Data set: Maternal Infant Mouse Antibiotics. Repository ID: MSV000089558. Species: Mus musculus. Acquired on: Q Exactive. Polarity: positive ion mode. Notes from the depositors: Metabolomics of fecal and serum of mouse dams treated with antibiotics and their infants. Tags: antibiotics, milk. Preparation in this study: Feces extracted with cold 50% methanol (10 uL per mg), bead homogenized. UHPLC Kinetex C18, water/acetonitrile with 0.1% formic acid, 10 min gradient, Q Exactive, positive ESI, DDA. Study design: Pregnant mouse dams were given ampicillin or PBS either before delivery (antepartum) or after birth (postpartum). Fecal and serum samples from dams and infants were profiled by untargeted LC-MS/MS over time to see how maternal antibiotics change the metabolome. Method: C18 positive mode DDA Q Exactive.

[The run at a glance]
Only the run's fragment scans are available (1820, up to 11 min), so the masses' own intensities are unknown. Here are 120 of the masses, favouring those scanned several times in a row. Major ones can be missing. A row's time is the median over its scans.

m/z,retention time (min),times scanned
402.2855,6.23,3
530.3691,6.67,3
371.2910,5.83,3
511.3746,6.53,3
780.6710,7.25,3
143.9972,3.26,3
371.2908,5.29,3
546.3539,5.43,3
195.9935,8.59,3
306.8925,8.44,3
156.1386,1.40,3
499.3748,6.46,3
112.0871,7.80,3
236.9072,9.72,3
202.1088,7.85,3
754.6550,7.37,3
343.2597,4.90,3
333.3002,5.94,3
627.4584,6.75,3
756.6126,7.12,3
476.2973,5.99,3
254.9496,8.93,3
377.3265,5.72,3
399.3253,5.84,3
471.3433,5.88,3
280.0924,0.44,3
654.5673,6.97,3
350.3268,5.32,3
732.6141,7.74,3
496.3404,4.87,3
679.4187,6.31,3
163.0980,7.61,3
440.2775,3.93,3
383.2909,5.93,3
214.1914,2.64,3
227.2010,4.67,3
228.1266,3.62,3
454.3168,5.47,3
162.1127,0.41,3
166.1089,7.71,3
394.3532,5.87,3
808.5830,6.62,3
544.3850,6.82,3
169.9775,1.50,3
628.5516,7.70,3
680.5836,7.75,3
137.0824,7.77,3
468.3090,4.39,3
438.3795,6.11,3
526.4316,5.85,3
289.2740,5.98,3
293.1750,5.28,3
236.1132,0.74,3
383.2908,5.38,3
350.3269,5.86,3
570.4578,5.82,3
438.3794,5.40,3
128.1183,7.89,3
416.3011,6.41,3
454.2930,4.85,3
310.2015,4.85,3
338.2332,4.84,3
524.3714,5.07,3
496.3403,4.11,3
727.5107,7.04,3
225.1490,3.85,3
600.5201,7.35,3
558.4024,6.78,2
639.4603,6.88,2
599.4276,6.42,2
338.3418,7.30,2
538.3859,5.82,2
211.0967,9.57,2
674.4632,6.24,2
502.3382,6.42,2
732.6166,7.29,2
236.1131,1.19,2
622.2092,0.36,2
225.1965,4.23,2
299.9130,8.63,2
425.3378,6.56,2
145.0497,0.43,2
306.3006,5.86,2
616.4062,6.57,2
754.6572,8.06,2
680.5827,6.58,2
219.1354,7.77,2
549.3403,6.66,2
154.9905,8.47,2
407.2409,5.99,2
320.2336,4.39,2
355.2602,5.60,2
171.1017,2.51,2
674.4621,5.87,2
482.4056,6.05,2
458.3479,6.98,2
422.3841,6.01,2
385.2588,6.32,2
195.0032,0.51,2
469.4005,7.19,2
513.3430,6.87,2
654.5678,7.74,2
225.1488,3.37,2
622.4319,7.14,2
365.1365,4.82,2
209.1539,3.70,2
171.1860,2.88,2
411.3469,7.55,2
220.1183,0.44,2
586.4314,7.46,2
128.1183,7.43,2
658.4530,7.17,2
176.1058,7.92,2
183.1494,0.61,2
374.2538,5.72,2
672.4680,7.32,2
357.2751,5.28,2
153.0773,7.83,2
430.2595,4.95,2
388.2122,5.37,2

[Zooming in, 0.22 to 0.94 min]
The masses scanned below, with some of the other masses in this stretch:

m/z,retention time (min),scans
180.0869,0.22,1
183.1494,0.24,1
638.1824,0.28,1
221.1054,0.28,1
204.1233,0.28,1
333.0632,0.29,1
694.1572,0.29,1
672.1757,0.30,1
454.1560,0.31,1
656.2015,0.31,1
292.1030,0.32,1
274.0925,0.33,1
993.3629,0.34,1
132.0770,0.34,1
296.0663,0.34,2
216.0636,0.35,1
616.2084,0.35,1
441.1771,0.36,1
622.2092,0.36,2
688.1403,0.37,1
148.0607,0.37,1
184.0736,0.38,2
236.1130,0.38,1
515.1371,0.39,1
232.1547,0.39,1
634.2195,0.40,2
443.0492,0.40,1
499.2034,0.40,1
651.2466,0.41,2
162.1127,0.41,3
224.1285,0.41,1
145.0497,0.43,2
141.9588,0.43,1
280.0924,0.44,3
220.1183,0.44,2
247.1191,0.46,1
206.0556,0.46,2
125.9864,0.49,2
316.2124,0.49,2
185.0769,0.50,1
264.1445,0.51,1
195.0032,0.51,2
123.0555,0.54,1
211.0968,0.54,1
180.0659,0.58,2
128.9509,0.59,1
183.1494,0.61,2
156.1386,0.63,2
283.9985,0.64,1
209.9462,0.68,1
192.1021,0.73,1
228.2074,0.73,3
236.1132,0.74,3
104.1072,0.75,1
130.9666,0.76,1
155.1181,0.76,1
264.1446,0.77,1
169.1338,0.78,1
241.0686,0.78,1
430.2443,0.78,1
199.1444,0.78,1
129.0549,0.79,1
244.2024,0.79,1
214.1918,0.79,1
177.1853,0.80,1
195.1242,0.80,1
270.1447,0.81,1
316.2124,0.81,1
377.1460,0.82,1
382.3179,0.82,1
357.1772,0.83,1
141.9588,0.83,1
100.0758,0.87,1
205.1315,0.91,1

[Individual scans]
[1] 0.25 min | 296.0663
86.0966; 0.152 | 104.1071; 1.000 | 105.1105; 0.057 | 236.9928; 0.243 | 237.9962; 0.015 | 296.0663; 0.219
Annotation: [M+K]+ of C8H20NO6P, probably Glycero-3-phosphocholine, C[N+](C)(C)CCOP(=O)([O-])OCC(O)CO. Class: Glycerophospholipids.
Annotated peaks:
  86.0966: C5H12N+
  104.1071: C5H14NO+ choline
  236.9928: C5H11KO6P+ (piece *CCOP(=O)([O-])OCC(O)CO)
  296.0663: C8H20KNO6P+ precursor
Candidates for C8H20NO6P [M+K]+, with the chance of each:
  Glycero-3-phosphocholine, C[N+](C)(C)CCOP(=O)([O-])OCC(O)CO, p=0.87
  other, p=0.13

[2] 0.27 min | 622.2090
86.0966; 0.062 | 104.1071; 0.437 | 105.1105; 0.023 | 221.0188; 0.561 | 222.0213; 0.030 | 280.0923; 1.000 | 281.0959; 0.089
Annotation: By mass alone: 104.1071 C5H14NO+, 86.0966 C5H12N+.

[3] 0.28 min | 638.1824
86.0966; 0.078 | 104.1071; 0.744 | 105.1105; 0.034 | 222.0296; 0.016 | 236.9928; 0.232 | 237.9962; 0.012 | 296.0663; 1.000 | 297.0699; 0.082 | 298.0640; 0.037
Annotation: [2M+NH4]+ of C12H14N4O4S, probably Sulfadimethoxine, COc1cc(NS(=O)(=O)c2ccc(N)cc2)nc(OC)n1. Class: Benzene and substituted derivatives. Another ion of the same compound would help confirm this.
Annotated peaks:
  86.0966: C5H12N+
  104.1071: C5H14NO+
  236.9928: C4H5N4O6S+

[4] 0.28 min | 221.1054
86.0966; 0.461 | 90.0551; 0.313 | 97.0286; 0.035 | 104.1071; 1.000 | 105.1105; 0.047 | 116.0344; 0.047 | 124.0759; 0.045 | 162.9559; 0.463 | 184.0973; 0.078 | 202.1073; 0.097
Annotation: By mass alone: 104.1071 C5H14NO+, 90.0551 C3H8NO2+, 86.0966 C5H12N+.

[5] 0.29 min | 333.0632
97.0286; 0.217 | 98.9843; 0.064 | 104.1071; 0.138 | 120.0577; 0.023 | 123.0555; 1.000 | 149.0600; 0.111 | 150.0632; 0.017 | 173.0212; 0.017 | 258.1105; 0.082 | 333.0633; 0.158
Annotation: [M+Na]+ of C12H14N4O4S, probably Sulfadimethoxine, COc1cc(NS(=O)(=O)c2ccc(N)cc2)nc(OC)n1. Class: Benzene and substituted derivatives. Another ion of the same compound would help confirm this.
Annotated peaks:
  97.0286: C5H5O2+
  123.0555: C6H7N2O+
  149.0600: C9H9O2+ (loss of C3H5N4NaO2S)
  333.0633: C12H14N4NaO4S+ precursor

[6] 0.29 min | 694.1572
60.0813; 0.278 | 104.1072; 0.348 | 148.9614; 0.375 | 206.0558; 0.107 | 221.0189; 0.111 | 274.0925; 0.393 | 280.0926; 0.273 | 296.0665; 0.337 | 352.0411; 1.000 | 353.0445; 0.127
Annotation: Tentative composition C23H38KNNaO19+. Another ion of the same compound would help confirm this.
Annotated peaks:
  60.0813: C3H10N+
  104.1072: C5H14NO+
  206.0558: C9H11NaO4+•
  274.0925: C11H16NO7+
  280.0926: C12H17NaO6+•

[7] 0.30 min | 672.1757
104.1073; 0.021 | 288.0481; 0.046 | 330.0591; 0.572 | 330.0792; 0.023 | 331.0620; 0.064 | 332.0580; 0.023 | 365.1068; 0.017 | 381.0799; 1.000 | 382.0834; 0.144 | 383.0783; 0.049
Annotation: [M+K]+ of C23H39NO19; probably Glycan 3'-Sialyllactose, CC(=O)NC1C(O)CC(OC2C(O)C(CO)OC(OC3C(CO)OC(O)C(O)C3O)C2O)(C(=O)O)OC1C(O)C(O)CO or a near isomer.
Annotated peaks:
  288.0481: C9H15KNO7+
  330.0591: C11H17KNO8+
  381.0799: C12H22KO11+
Candidates for C23H39NO19 [M+K]+, with the chance of each:
  Glycan 3'-Sialyllactose, CC(=O)NC1C(O)CC(OC2C(O)C(CO)OC(OC3C(CO)OC(O)C(O)C3O)C2O)(C(=O)O)OC1C(O)C(O)CO, p=0.38
  3'-Sialyllactose, CC(=O)NC1C(O)CC(OC2C(O)C(CO)OC(OC(C(O)CO)C(O)C(O)C=O)C2O)(C(=O)O)OC1C(O)C(O)CO, p=0.08
  CC(=O)NC1C(O)CC(OC2C(CO)OC(OC3C(CO)OC(O)C(O)C3O)C(O)C2O)(C(=O)O)OC1C(O)C(O)CO, p=0.05
  Glycan 6'-Sialyllactose, CC(=O)NC1C(O)CC(OCC2OC(OC3C(CO)OC(O)C(O)C3O)C(O)C(O)C2O)(C(=O)O)OC1C(O)C(O)CO, p=0.04
  other, p=0.45

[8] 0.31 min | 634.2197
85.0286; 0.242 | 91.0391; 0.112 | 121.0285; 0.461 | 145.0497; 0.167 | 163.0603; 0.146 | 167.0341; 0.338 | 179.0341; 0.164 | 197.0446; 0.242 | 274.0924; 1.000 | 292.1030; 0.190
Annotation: C23H40NO19+; most likely C23H39NO19 as [M+H]+. No structure assigned.
Annotated peaks:
  85.0286: C4H5O2+
  91.0391: C3H7O3+
  121.0285: C7H5O2+
  145.0497: C6H9O4+
  163.0603: C6H11O5+
  167.0341: C8H7O4+
  179.0341: C9H7O4+
  197.0446: C9H9O5+
  274.0924: C11H16NO7+
  292.1030: C11H18NO8+

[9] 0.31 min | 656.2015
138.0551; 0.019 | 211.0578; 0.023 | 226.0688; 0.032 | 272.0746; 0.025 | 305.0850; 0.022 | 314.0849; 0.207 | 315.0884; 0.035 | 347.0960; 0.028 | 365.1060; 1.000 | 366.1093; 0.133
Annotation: Appears at about the same time as scan 7, and the two masses fit one molecule, C23H39NO19, as [M+K]+ there and [M+Na]+ here. [M+Na]+ of C23H39NO19: Glycan 3'-Sialyllactose, CC(=O)NC1C(O)CC(OC2C(O)C(CO)OC(OC3C(CO)OC(O)C(O)C3O)C2O)(C(=O)O)OC1C(O)C(O)CO, or an isomer much like it. Class: Organooxygen compounds.
Annotated peaks:
  314.0849: C11H17NNaO8+
  365.1060: C12H22NaO11+
Candidates for C23H39NO19 [M+Na]+, with the chance of each:
  Glycan 3'-Sialyllactose, CC(=O)NC1C(O)CC(OC2C(O)C(CO)OC(OC3C(CO)OC(O)C(O)C3O)C2O)(C(=O)O)OC1C(O)C(O)CO, p=0.05
  CC(=O)NC1C(O)CC(OCC2OC(OC(C(O)CO)C(O)C(O)C=O)C(O)C(O)C2O)(C(=O)O)OC1C(O)C(O)CO, p=0.05
  CC(=O)NC1C(O)CC(OC2C(CO)OC(OC3C(CO)OC(O)C(O)C3O)C(O)C2O)(C(=O)O)OC1C(O)C(O)CO, p=0.04
  CC(=O)NC1C(O)CC(OC2C(O)C(CO)OC(OCC3OC(O)C(O)C(O)C3O)C2O)(C(=O)O)OC1C(O)C(O)CO, p=0.03
  other, p=0.83

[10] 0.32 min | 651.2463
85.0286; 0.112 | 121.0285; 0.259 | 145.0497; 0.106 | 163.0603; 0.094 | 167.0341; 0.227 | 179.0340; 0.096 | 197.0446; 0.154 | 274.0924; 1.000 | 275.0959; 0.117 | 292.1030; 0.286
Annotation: Elutes with scan 8, and together they fit one molecule, C23H39NO19, as [M+H]+ there and [M+NH4]+ here. So this ion is probably C23H43N2O19+.
Annotated peaks:
  85.0286: C4H5O2+
  121.0285: C7H5O2+
  145.0497: C6H9O4+
  163.0603: C6H11O5+
  167.0341: C8H7O4+
  179.0340: C9H7O4+
  197.0446: C9H9O5+
  274.0924: C11H16NO7+
  292.1030: C11H18NO8+
Candidates for C23H39NO19 [M+NH4]+, with the chance of each:
  Glycan 3'-Sialyllactose, CC(=O)NC1C(O)CC(OC2C(O)C(CO)OC(OC3C(CO)OC(O)C(O)C3O)C2O)(C(=O)O)OC1C(O)C(O)CO, p=0.18
  CC(=O)NC1C(O)CC(O)(C(=O)O)OC1C(OC1OC(COC2OC(CO)C(O)C(O)C2O)C(O)C(O)C1O)C(O)CO, p=0.11
  3'-Sialyllactose, CC(=O)NC1C(O)CC(OC2C(O)C(CO)OC(OC(C(O)CO)C(O)C(O)C=O)C2O)(C(=O)O)OC1C(O)C(O)CO, p=0.06
  Glycan 6'-Sialyllactose, CC(=O)NC1C(O)CC(OCC2OC(OC3C(CO)OC(O)C(O)C3O)C(O)C(O)C2O)(C(=O)O)OC1C(O)C(O)CO, p=0.05
  CC(=O)NC1C(O)CC(OCC2OC(O)C(O)C(OC3OC(CO)C(O)C(O)C3O)C2O)(C(=O)O)OC1C(O)C(O)CO, p=0.05
  other, p=0.55

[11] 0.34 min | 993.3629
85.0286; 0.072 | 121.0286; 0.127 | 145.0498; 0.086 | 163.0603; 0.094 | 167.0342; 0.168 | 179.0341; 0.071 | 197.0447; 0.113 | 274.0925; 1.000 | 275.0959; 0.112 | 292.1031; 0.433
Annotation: By mass alone: 163.0603 C6H11O5+, 145.0498 C6H9O4+, 85.0286 C4H5O2+.

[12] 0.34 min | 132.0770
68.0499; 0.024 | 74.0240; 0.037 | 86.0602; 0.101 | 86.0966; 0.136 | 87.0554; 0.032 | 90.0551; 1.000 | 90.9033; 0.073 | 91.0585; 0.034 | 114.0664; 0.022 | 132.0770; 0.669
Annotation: [M+H]+ of C4H9N3O2, probably Creatine, CN(CC(=O)O)C(=N)N. Class: Carboxylic acids and derivatives.
Annotated peaks:
  90.0551: C3H8NO2+ (loss of CH2N2)
  132.0770: C4H10N3O2+ precursor
Candidates for C4H9N3O2 [M+H]+, with the chance of each:
  Creatine, CN(CC(=O)O)C(=N)N, p=0.88
  other, p=0.12

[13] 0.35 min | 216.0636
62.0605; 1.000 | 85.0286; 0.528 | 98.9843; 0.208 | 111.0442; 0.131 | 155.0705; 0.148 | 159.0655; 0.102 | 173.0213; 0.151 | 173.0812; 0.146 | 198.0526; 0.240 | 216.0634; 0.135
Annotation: [M+H]+ of C5H14NO6P, probably glycerol-3-phosphoethanolamine, NCCOP(=O)(O)OCC(O)CO.
Annotated peaks:
  62.0605: C2H8NO+ (loss of C3H7O5P)
  85.0286: C4H5O2+
  98.9843: H4O4P+ (loss of C5H11NO2)
  173.0213: C3H10O6P+ (loss of C2H5N)
  198.0526: C5H13NO5P+ (loss of H2O)
  216.0634: C5H15NO6P+ precursor
Candidates for C5H14NO6P [M+H]+, with the chance of each:
  glycerol-3-phosphoethanolamine, NCCOP(=O)(O)OCC(O)CO, p=0.88
  other, p=0.12

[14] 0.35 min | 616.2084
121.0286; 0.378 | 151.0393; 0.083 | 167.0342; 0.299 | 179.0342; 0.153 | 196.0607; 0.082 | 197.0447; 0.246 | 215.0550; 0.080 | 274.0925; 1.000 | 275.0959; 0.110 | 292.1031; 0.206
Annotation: Elutes with scan 8, and together they fit one molecule, C23H39NO19, as [M+H]+ there and [M+H-H2O]+ here. Tentatively CC(=O)NC1C(O)CC(OC2C(O)C(CO)OC(OC3C(O)C(O)OC(CO)C3O)C2O)(C(=O)O)OC1C(O)C(O)CO or a related isomer (C23H39NO19, [M+H-H2O]+).
Annotated peaks:
  121.0286: C7H5O2+
  151.0393: C8H7O3+
  167.0342: C8H7O4+
  179.0342: C9H7O4+
  196.0607: C9H10NO4+
  197.0447: C9H9O5+
  215.0550: C9H11O6+
  274.0925: C11H16NO7+
  292.1031: C11H18NO8+

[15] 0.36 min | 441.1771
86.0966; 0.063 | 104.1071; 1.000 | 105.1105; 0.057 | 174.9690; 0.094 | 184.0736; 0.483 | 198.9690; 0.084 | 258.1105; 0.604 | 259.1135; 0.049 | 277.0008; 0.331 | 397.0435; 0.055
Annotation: By mass alone: 104.1071 C5H14NO+, 86.0966 C5H12N+.

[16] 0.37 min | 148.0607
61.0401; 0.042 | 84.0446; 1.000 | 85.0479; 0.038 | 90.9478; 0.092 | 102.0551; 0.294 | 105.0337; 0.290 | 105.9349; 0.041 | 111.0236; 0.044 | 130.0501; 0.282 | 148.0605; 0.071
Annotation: [M+H]+ of C5H9NO4, probably glutamic acid, NC(CCC(=O)O)C(=O)O. Class: Carboxylic acids and derivatives.
Annotated peaks:
  84.0446: C4H6NO+ (loss of CH2O2 + H2O)
  102.0551: C4H8NO2+ (loss of CH2O2)
  130.0501: C5H8NO3+ (loss of H2O)
  148.0605: C5H10NO4+ precursor
Candidates for C5H9NO4 [M+H]+, with the chance of each:
  glutamic acid, NC(CCC(=O)O)C(=O)O, p=0.86
  other, p=0.14

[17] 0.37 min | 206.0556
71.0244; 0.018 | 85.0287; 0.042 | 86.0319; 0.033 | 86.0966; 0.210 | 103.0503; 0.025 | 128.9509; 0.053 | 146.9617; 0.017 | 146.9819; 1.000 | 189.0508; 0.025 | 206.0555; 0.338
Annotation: [M+Na]+ of C5H14NO4P, probably Phosphocholine, C[N+](C)(C)CCOP(=O)([O-])O. Class: Organic phosphoric acids and derivatives.
Annotated peaks:
  86.0966: C5H12N+ (loss of H2NaO4P)
  146.9819: C2H5NaO4P+ (loss of C3H9N)
  206.0555: C5H14NNaO4P+ precursor
Candidates for C5H14NO4P [M+Na]+, with the chance of each:
  Phosphocholine, C[N+](C)(C)CCOP(=O)([O-])O, p=0.88
  other, p=0.12

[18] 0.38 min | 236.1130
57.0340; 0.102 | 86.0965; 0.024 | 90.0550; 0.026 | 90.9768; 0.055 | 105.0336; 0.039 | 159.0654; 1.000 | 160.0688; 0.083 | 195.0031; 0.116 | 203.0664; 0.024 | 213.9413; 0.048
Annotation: [M+NH4]+ of C9H14O6; best candidate, uncertain: triacetin, CC(=O)OCC(COC(C)=O)OC(C)=O.
Annotated peaks:
  57.0340: C3H5O+ (loss of C6H13NO5)
  159.0654: C7H11O4+ (loss of C2H7NO2)
Candidates for C9H14O6 [M+NH4]+, with the chance of each:
  triacetin, CC(=O)OCC(COC(C)=O)OC(C)=O, p=0.64
  other, p=0.36

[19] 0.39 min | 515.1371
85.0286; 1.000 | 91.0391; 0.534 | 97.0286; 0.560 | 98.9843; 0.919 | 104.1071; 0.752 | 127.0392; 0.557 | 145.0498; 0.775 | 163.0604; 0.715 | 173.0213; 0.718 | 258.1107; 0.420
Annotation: By mass alone: 163.0604 C6H11O5+, 145.0498 C6H9O4+, 127.0392 C6H7O3+, 104.1071 C5H14NO+, 97.0286 C5H5O2+, 91.0391 C3H7O3+, 85.0286 C4H5O2+.

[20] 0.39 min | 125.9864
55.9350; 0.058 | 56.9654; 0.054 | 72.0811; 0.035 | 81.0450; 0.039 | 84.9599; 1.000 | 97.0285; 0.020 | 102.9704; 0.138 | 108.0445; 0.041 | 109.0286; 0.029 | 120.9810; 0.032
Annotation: Reads as calcium adduct ion (CaC3H4NO2+).

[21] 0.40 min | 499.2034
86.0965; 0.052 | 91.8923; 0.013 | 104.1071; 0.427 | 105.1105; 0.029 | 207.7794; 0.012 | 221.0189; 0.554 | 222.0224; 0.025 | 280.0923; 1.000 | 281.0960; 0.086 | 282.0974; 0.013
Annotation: By mass alone: 104.1071 C5H14NO+, 86.0965 C5H12N+.

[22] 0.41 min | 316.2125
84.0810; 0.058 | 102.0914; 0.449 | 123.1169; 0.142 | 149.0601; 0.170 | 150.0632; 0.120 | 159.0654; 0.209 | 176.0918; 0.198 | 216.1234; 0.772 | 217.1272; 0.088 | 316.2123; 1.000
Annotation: [M+H]+ of C16H29NO5; best candidate, uncertain: COC(=O)CCC(=O)OCCN1C(C)(C)CC(O)CC1(C)C.
Annotated peaks:
  84.0810: C5H10N+
  102.0914: C5H12NO+
  123.1169: C9H15+ (loss of C7H15NO5)
  149.0601: C9H9O2+
  159.0654: C7H11O4+ (loss of C9H19NO)
  176.0918: C7H14NO4+ (loss of C9H16O)
  216.1234: C10H18NO4+ (loss of C6H12O)
  316.2123: C16H30NO5+ precursor
Candidates for C16H29NO5 [M+H]+, with the chance of each:
  COC(=O)CCC(=O)OCCN1C(C)(C)CC(O)CC1(C)C, p=0.53
  C=C(CC(=O)OC)OOCCN1C(C)(C)CC(O)CC1(C)C, p=0.06
  COC(=O)CCC(=O)OCCN1C(C)(C)CCC(O)C1(C)C, p=0.03
  other, p=0.38

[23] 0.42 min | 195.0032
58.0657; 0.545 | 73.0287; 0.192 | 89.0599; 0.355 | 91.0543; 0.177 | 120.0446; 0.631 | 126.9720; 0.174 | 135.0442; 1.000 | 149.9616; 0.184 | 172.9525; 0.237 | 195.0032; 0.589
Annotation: No confident match or formula.

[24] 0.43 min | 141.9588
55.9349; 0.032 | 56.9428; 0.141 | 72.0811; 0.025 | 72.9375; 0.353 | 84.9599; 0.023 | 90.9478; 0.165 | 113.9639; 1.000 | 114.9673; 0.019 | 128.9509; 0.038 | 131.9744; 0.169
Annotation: Reads as inorganic or metal-containing ion.

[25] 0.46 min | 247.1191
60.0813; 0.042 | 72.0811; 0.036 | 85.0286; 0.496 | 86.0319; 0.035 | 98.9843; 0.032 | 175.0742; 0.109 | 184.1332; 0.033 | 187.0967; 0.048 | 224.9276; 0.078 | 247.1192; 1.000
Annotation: Formula candidates: C12H15N4O2+, score 0.70. Assuming C12H15N4O2+: assigned ions: 85.0286 C4H5O2+, 72.0811 C4H10N+, 60.0813 C3H10N+.

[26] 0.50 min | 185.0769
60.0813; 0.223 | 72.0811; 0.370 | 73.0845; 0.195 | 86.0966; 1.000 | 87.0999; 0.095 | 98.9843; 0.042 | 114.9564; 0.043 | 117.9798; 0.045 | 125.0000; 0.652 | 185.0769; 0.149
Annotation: The ion is C5H15NO4P+. What was isolated is the M+1 isotope of that ion.

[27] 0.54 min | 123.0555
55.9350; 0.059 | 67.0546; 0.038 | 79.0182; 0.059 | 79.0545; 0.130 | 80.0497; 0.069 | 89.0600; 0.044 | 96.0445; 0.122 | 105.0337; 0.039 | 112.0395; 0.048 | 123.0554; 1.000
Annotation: C6H7N2O+; most likely C6H6N2O as [M+H]+. No structure assigned.

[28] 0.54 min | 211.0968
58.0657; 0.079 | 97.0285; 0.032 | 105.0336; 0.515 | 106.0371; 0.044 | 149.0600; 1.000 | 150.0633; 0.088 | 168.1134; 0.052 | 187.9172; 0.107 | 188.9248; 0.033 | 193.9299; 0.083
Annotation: [M+H]+ of C11H14O4, probably 2-(2-Hydroxyethoxy)ethyl benzoate, O=C(OCCOCCO)c1ccccc1. Class: Benzene and substituted derivatives. This scan alone may not settle the call.
Annotated peaks:
  105.0336: C7H5O+ benzoyl
  149.0600: C9H9O2+ (piece *CCOC(=O)c1ccccc1)
Candidates for C11H14O4 [M+H]+, with the chance of each:
  2-(2-Hydroxyethoxy)ethyl benzoate, O=C(OCCOCCO)c1ccccc1, p=0.72
  other, p=0.28

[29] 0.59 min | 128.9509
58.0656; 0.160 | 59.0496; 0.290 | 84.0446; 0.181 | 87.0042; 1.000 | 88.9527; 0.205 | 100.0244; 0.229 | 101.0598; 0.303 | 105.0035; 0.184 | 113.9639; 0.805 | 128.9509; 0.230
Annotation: Unassigned.

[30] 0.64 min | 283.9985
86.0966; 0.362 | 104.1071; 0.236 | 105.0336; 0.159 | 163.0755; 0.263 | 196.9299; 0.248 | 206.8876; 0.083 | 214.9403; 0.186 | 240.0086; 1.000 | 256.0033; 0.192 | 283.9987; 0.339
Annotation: Losses from the precursor: CO to 256.0033, CO2 to 240.0086.

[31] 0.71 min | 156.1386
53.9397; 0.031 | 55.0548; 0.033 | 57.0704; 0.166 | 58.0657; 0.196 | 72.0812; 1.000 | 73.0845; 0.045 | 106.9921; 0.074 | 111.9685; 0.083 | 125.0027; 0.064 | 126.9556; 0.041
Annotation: C9H18NO+; most likely C9H17NO as [M+H]+. No structure assigned.
Annotated peaks:
  57.0704: C4H9+ (loss of C5H9NO)
  58.0657: C3H8N+ (loss of C6H10O)
  72.0812: C4H10N+ (loss of C5H8O)

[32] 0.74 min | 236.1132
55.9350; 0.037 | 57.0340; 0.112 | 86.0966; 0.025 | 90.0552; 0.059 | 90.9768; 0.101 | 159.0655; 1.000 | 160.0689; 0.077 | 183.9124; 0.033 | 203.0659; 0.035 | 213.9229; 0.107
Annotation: [M+NH4]+ of C9H14O6; best candidate, uncertain: triacetin, CC(=O)OCC(COC(C)=O)OC(C)=O.
Annotated peaks:
  57.0340: C3H5O+ (loss of C6H13NO5)
  159.0655: C7H11O4+ (loss of C2H7NO2)
Candidates for C9H14O6 [M+NH4]+, with the chance of each:
  triacetin, CC(=O)OCC(COC(C)=O)OC(C)=O, p=0.64
  other, p=0.36

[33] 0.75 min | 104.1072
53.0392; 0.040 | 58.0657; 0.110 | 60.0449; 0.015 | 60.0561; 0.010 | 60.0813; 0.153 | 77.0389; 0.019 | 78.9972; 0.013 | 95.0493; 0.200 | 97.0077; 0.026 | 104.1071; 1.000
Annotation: [M]+ of C5H14NO; best candidate, uncertain: Choline, C[N+](C)(C)CCO. Class: Organonitrogen compounds.
Annotated peaks:
  53.0392: C4H5+
  58.0657: C3H8N+ (loss of C2H6O)
  60.0449: C2H6NO+ (loss of C3H8)
  60.0813: C3H10N+ (loss of C2H4O)
  104.1071: C5H14NO+ precursor
Candidates for C5H14NO [M]+, with the chance of each:
  Choline, C[N+](C)(C)CCO, p=0.70
  other, p=0.30

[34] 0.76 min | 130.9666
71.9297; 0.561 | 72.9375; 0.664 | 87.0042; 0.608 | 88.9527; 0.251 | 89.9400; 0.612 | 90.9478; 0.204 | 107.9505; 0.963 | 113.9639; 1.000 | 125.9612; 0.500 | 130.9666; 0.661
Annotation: Reads as iron adduct ion (FeC2H5NO2+).

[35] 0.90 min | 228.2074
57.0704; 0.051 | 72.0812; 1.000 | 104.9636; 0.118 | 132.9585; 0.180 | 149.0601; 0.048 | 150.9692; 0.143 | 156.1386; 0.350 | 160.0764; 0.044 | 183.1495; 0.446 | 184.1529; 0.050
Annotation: Tentative composition C12H26N3O+. The call may need more than this one scan.
Annotated peaks:
  57.0704: C4H9+ (loss of C8H17N3O)
  72.0812: C4H10N+ (loss of C8H16N2O)
  156.1386: C9H18NO+ (loss of C3H8N2)
  183.1495: C10H19N2O+ (loss of C2H7N)

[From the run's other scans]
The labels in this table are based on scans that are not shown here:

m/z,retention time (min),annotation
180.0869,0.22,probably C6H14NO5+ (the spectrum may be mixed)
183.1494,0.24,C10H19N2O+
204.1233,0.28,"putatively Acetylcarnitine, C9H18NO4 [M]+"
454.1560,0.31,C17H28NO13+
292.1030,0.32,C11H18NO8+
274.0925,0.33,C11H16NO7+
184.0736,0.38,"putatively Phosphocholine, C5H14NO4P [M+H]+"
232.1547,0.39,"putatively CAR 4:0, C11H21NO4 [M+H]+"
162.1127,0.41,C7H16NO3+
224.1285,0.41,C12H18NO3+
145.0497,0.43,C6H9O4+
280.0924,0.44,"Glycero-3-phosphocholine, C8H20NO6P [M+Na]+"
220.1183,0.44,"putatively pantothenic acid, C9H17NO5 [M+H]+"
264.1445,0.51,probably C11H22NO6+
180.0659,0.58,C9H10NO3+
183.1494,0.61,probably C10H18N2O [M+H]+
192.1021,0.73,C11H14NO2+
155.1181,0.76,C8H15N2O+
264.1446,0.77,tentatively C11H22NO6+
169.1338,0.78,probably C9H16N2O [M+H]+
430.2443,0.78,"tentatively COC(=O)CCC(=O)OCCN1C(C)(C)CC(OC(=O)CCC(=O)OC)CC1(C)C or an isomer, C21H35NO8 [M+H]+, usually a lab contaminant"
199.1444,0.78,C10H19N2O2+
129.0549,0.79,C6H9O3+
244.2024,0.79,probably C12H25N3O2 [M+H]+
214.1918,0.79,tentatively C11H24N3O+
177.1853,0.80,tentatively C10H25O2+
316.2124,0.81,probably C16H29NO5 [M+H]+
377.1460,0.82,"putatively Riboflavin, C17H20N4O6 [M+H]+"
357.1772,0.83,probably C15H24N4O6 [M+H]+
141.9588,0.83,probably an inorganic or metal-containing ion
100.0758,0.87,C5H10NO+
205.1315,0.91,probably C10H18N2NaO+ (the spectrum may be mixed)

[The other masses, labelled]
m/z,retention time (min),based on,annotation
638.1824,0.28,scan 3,"likely Sulfadimethoxine, C12H14N4O4S [2M+NH4]+, often an added standard"
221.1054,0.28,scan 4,unassigned
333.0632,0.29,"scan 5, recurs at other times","likely Sulfadimethoxine, C12H14N4O4S [M+Na]+, often an added standard (perhaps background, or a peak's tail)"
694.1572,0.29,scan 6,tentatively C23H38KNNaO19+
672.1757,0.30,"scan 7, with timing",probably [M+K]+ of the molecule that gives 656.2015 (Glycan 3'-Sialyllactose or an isomer)
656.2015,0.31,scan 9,"Glycan 3'-Sialyllactose or an isomer, C23H39NO19 [M+Na]+"
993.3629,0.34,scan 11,unassigned
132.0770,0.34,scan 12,"likely Creatine, C4H9N3O2 [M+H]+"
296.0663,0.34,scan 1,"likely Glycero-3-phosphocholine, C8H20NO6P [M+K]+"
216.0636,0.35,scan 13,"likely glycerol-3-phosphoethanolamine, C5H14NO6P [M+H]+"
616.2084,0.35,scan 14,"tentatively CC(=O)NC1C(O)CC(OC2C(O)C(CO)OC(OC3C(O)C(O)OC(CO)C3O)C2O)(C(=O)O)OC1C(O)C(O)CO or an isomer, C23H39NO19 [M+H-H2O]+"
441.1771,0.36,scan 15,unassigned
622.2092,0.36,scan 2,unassigned
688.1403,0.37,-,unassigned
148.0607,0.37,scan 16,"likely glutamic acid, C5H9NO4 [M+H]+"
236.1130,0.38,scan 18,"tentatively triacetin, C9H14O6 [M+NH4]+"
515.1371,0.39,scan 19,unassigned
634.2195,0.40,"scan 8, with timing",probably [M+H]+ of the molecule that gives 616.2084 (C23H39NO19)
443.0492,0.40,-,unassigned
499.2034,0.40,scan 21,unassigned
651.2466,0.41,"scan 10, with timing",probably [M+NH4]+ of the molecule that gives 616.2084 (C23H39NO19)
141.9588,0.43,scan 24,probably an inorganic or metal-containing ion
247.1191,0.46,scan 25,unassigned
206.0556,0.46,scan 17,"likely Phosphocholine, C5H14NO4P [M+Na]+"
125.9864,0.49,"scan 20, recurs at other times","probably a calcium adduct ion (perhaps background, or a peak's tail)"
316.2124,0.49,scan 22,"tentatively COC(=O)CCC(=O)OCCN1C(C)(C)CC(O)CC1(C)C, C16H29NO5 [M+H]+, usually a lab contaminant"
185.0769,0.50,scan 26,perhaps an isotope peak of C5H15NO4P+
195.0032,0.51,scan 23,unassigned
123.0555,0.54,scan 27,probably C6H6N2O [M+H]+
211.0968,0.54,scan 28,"likely 2-(2-Hydroxyethoxy)ethyl benzoate, C11H14O4 [M+H]+, usually a lab contaminant"
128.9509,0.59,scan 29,unassigned
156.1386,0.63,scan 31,probably C9H17NO [M+H]+
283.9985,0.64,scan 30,unassigned
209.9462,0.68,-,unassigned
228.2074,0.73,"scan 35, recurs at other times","tentatively C12H26N3O+ (perhaps background, or a peak's tail)"
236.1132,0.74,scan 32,"tentatively triacetin, C9H14O6 [M+NH4]+"
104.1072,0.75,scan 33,"tentatively Choline, C5H14NO [M]+"
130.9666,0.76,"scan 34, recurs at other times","probably an iron adduct ion (perhaps background, or a peak's tail)"
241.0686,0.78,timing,probably [M+Na]+ of the molecule that gives 236.1132 (tentatively triacetin)
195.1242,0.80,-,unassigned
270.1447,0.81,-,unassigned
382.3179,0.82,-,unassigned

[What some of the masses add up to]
- At 0.31 min, 2 masses probably come from one molecule, Glycan 3'-Sialyllactose or an isomer (C23H39NO19): 656.2015 [M+Na]+ and 672.1757 [M+K]+.
- At 0.35 min, 3 masses probably come from one molecule, tentatively CC(=O)NC1C(O)CC(OC2C(O)C(CO)OC(OC3C(O)C(O)OC(CO)C3O)C2O)(C(=O)O)OC1C(O)C(O)CO or an isomer (C23H39NO19): 616.2084 [M+H-H2O]+, 634.2195 [M+H]+ and 651.2466 [M+NH4]+.
- At 0.74 min, 2 masses probably come from one molecule, tentatively triacetin (C9H14O6): 236.1132 [M+NH4]+ and 241.0686 [M+Na]+.